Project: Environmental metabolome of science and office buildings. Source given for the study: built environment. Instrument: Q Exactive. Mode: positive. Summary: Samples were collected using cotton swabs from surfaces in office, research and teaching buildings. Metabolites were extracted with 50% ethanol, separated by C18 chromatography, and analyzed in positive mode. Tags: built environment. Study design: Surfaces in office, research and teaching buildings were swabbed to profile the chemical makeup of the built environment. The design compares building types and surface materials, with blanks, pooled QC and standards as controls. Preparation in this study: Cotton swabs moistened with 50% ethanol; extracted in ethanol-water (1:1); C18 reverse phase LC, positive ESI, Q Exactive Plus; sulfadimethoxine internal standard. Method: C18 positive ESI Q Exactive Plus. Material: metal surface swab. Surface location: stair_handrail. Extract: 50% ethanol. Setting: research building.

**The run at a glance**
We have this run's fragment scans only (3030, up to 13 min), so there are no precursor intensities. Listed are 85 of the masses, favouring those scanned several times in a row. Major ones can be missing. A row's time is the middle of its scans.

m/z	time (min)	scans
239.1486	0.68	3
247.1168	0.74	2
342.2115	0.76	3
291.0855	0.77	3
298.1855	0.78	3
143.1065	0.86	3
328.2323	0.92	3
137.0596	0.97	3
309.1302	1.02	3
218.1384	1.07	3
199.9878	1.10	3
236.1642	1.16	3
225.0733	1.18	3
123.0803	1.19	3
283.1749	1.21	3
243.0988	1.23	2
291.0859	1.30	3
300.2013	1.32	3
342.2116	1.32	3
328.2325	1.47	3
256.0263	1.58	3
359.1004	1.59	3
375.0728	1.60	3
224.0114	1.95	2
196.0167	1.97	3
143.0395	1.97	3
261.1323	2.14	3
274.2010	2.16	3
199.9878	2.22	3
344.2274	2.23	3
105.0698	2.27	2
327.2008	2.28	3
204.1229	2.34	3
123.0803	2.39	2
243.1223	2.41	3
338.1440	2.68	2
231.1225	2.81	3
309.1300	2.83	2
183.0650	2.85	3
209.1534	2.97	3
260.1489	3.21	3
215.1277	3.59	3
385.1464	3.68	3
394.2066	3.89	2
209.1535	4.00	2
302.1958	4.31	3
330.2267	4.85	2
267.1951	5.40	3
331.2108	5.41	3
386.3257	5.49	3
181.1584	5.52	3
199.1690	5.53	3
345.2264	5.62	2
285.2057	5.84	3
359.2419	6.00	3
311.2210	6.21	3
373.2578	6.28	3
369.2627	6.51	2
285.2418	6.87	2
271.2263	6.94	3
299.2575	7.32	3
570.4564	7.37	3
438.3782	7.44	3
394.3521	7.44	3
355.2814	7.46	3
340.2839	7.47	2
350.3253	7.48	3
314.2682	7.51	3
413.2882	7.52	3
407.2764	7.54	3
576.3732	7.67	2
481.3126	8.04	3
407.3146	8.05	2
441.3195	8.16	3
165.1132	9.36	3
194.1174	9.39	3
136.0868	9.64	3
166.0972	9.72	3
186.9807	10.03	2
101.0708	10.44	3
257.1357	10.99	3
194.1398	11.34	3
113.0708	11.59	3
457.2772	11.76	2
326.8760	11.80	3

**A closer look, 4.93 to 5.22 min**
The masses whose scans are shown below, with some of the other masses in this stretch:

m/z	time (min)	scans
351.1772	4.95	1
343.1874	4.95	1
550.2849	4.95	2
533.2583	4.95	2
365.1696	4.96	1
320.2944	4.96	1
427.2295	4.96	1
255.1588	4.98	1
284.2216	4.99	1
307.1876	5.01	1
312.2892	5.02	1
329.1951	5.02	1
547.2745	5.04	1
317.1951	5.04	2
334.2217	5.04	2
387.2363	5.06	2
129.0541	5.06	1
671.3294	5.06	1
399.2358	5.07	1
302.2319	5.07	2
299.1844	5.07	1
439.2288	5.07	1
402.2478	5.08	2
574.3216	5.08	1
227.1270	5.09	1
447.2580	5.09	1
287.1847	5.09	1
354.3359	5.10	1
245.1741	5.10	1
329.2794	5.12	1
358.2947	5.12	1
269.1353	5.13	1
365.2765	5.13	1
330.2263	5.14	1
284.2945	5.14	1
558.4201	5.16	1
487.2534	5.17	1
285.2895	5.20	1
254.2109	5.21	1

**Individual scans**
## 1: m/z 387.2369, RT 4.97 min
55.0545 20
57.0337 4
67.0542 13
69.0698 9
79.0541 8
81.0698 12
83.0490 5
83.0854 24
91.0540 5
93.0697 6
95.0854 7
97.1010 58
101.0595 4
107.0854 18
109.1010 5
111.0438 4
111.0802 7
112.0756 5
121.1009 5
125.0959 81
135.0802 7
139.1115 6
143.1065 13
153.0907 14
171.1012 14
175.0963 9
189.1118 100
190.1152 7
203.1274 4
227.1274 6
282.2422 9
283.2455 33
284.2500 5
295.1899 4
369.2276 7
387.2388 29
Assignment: Fragment formulas: 189.1118 C9H17O4+, 125.0959 C8H13O+, 97.1010 C7H13+, 83.0854 C6H11+. Precursor ion composition C20H35O7+; no structure assigned.

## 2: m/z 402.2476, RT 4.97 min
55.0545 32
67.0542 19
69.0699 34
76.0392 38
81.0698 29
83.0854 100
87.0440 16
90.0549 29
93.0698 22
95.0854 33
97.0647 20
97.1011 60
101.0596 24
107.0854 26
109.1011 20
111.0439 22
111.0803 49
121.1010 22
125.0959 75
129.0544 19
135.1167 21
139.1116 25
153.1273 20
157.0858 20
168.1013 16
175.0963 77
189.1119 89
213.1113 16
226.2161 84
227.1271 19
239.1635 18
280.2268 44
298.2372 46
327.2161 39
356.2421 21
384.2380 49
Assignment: Likely formula C20H35NO7 ([M+H]+, ion C20H36NO7+). Estimated probability 0.97.

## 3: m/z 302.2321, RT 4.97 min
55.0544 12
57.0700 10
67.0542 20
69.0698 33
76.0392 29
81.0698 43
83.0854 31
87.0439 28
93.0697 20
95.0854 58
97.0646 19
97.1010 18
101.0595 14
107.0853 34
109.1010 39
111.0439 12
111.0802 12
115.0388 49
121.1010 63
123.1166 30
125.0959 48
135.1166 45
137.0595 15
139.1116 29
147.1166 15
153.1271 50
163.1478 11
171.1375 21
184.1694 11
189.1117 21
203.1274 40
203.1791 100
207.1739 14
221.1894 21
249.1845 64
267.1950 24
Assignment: Ion formula C16H32NO4+; adduct and structure open. Estimated probability 1.00.

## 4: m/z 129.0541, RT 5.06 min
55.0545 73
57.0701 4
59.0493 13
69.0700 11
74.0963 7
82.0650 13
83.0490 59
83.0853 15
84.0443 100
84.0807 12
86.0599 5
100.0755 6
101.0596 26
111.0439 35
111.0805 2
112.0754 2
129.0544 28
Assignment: Precursor loses H2O to 111.0439, CO to 101.0596, CH2O2 to 83.0490, C2H2O3 to 55.0545. Small ions: 111.0439 C6H7O2+, 101.0596 C5H9O2+, 84.0443 C4H6NO+, 83.0490 C5H7O+, 55.0545 C4H7+. Commonly read as 84.0443 (glutamate or glutamine fragment), though other structures fit.

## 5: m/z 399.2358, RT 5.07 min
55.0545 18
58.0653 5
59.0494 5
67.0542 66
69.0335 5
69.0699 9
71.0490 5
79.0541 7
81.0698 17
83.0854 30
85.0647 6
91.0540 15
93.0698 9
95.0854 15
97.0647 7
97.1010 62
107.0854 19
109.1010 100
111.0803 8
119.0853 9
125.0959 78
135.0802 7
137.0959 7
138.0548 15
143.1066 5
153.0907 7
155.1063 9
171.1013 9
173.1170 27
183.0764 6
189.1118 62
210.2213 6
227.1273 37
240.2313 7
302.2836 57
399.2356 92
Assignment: Likely formula C21H34O7 ([M+H]+, ion C21H35O7+). This scan alone may not settle the call. Estimated probability 0.77.

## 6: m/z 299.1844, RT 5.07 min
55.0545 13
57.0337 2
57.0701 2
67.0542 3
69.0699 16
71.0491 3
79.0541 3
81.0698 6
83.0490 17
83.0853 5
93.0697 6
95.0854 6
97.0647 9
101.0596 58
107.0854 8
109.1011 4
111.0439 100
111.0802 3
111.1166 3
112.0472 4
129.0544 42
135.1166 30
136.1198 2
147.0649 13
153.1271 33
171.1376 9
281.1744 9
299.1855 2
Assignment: Assigned ions: 153.1271 C10H17O+, 135.1166 C10H15+, 129.0544 C6H9O3+, 111.0439 C6H7O2+, 101.0596 C5H9O2+, 83.0490 C5H7O+. Ion formula C16H27O5+; adduct and structure open. Estimated probability 1.00.

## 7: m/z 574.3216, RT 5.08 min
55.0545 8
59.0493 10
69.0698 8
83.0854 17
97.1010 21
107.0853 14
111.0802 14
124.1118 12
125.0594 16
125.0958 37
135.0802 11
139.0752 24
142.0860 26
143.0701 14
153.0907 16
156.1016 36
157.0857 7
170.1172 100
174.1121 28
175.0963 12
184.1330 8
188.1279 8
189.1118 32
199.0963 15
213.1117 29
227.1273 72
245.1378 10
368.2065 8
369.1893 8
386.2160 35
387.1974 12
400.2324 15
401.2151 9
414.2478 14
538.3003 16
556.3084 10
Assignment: Fragments: 227.1273 C12H19O4+, 170.1172 C9H16NO2+, 156.1016 C8H14NO2+, 125.0958 C8H13O+. Likely formula C28H47NO11 ([M+H]+, ion C28H48NO11+). Estimated probability 0.90. Class: Glycerolipids.

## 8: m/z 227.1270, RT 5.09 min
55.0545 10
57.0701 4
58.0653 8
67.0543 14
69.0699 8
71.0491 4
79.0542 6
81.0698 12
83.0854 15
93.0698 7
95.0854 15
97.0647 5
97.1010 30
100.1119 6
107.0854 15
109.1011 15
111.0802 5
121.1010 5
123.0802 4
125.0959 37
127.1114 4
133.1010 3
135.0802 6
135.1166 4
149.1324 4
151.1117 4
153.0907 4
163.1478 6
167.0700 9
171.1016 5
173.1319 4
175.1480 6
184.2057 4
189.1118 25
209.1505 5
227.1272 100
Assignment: Fragment formulas: 189.1118 C9H17O4+, 125.0959 C8H13O+, 109.1011 C8H13+, 97.1010 C7H13+, 95.0854 C7H11+, 83.0854 C6H11+. Ion formula C12H19O4+; adduct and structure open. May be an in-source fragment. Estimated probability 0.99.

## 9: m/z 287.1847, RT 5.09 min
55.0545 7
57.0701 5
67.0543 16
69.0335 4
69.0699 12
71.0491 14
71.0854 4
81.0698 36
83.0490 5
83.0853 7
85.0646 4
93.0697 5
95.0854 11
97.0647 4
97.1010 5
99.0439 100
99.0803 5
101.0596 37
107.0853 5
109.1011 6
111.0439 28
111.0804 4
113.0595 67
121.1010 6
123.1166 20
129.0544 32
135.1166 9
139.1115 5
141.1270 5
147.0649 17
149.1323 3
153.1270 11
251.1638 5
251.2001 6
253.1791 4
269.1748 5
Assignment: Ion formula C15H27O5+; adduct and structure open. Estimated probability 0.93.

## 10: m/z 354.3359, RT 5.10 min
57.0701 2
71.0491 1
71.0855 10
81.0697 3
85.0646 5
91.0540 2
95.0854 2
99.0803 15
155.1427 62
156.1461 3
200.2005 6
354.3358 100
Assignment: Assigned product ions: 155.1427 C10H19O+, 99.0803 C6H11O+, 71.0855 C5H11+. Tentative composition C22H44NO2+. Estimated probability 0.56.

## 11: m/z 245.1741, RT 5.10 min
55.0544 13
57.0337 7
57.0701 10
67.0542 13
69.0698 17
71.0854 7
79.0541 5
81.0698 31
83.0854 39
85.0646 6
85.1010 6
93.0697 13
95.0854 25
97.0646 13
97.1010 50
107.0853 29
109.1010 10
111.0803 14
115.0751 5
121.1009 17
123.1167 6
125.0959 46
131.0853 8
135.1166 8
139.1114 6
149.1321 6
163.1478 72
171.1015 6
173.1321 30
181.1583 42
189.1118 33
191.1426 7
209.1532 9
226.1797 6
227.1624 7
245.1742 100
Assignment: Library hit: Brassylic acid; C13H24O4; [M+H]+; O=C(O)CCCCCCCCCCCC(=O)O. In shorthand, FA 13:1;O2. Chain isomers are possible.

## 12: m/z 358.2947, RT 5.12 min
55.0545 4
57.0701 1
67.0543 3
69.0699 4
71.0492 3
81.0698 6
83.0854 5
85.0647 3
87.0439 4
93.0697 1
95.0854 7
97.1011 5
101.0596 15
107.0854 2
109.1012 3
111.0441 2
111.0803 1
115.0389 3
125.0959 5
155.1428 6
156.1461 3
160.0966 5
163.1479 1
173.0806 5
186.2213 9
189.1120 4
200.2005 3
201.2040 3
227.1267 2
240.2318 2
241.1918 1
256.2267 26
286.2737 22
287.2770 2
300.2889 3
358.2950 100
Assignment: Fragment formulas: 286.2737 C17H36NO2+, 256.2267 C15H30NO2+, 101.0596 C5H9O2+. Tentative composition C20H40NO4+. Estimated probability 0.83.

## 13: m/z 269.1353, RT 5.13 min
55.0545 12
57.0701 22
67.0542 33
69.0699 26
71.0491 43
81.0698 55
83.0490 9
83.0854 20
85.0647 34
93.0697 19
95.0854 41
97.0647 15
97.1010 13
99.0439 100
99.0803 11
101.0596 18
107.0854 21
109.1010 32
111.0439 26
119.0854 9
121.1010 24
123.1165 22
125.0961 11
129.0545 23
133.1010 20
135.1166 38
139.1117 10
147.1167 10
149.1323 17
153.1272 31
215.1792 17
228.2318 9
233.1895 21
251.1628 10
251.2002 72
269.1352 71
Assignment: Tentative composition C12H22NaO5+. The call may need more than this one scan. Estimated probability 0.72.

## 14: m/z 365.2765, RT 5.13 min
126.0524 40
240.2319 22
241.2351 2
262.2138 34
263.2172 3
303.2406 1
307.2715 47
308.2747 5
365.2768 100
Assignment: [M+Na]+ of C19H38N2O3: Lauramidopropyl betaine, CCCCCCCCCCCC(=O)NCCC[N+](C)(C)CC(=O)[O-], or an isomer much like it. Estimated probability 0.93. Class: Carboxylic acids and derivatives.

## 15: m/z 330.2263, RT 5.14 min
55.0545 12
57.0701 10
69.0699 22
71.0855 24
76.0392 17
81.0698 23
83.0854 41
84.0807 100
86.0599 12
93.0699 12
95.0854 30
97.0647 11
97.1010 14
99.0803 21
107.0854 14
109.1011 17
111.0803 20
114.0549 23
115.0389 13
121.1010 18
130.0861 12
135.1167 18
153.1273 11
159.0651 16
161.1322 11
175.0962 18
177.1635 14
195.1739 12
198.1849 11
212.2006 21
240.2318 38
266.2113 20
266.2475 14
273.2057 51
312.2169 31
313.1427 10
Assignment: Tentative composition C17H32NO5+. Estimated probability 0.78.

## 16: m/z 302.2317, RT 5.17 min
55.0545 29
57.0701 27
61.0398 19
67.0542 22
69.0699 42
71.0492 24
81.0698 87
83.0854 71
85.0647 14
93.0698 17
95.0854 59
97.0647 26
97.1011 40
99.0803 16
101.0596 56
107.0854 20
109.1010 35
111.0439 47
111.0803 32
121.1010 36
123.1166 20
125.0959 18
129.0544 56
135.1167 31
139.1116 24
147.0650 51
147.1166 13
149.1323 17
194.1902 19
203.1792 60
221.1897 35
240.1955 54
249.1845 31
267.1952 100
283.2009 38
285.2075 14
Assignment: Fragments: 267.1952 C16H27O3+, 203.1792 C15H23+, 129.0544 C6H9O3+, 95.0854 C7H11+, 83.0854 C6H11+, 81.0698 C6H9+. Ion formula C16H32NO4+; adduct and structure open. Estimated probability 0.97.

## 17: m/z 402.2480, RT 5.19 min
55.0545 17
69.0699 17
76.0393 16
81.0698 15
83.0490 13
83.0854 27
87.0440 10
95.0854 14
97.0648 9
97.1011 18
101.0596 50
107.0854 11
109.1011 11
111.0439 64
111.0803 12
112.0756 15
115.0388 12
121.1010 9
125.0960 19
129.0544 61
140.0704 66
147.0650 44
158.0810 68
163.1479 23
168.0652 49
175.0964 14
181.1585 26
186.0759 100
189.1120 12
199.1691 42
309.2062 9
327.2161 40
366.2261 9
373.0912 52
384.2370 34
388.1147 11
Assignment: Fragments: 186.0759 C8H12NO4+, 158.0810 C7H12NO3+, 140.0704 C7H10NO2+, 111.0439 C6H7O2+. Likely formula C20H35NO7 ([M+H]+, ion C20H36NO7+). Estimated probability 0.99. Class: Carboxylic acids and derivatives.

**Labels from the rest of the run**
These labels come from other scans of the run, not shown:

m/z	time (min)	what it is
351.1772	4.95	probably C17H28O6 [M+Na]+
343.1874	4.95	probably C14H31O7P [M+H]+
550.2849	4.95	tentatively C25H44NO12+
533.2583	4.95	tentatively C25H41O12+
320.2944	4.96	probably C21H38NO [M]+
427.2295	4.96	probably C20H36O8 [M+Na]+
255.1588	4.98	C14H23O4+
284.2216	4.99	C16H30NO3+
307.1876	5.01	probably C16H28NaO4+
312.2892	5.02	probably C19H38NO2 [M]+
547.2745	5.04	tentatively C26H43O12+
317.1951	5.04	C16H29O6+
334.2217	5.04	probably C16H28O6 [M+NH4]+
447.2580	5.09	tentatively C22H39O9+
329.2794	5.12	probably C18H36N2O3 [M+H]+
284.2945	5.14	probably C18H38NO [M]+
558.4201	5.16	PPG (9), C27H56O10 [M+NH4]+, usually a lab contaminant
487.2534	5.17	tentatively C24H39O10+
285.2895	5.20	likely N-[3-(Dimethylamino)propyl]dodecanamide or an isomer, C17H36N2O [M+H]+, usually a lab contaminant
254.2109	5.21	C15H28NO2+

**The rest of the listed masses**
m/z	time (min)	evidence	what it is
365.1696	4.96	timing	probably [M+Na]+ of the molecule that gives 343.1874 (C14H31O7P)
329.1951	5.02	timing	probably [M+H]+ of the molecule that gives 351.1772 (C17H28O6)
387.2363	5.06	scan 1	C20H35O7+
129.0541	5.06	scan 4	unassigned
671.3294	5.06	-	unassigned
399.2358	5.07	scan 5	probably C21H34O7 [M+H]+
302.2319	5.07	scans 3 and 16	C16H32NO4+
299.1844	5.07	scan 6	C16H27O5+
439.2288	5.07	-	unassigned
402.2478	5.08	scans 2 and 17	probably C20H35NO7 [M+H]+
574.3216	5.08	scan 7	probably C28H47NO11 [M+H]+
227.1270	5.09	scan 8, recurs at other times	C12H19O4+ (perhaps background, or a peak's tail)
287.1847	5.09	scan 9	C15H27O5+
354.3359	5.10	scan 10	tentatively C22H44NO2+
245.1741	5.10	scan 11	putatively Brassylic acid or an isomer, C13H24O4 [M+H]+, usually a lab contaminant
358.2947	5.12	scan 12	tentatively C20H40NO4+
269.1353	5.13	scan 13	tentatively C12H22NaO5+
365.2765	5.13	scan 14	Lauramidopropyl betaine or an isomer, C19H38N2O3 [M+Na]+, usually a lab contaminant
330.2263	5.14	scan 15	tentatively C17H32NO5+

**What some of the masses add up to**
- At 4.95 min, 2 masses probably come from one molecule, C17H28O6: 351.1772 [M+Na]+ and 329.1951 [M+H]+.
- At 4.95 min, 2 masses probably come from one molecule, C14H31O7P: 343.1874 [M+H]+ and 365.1696 [M+Na]+.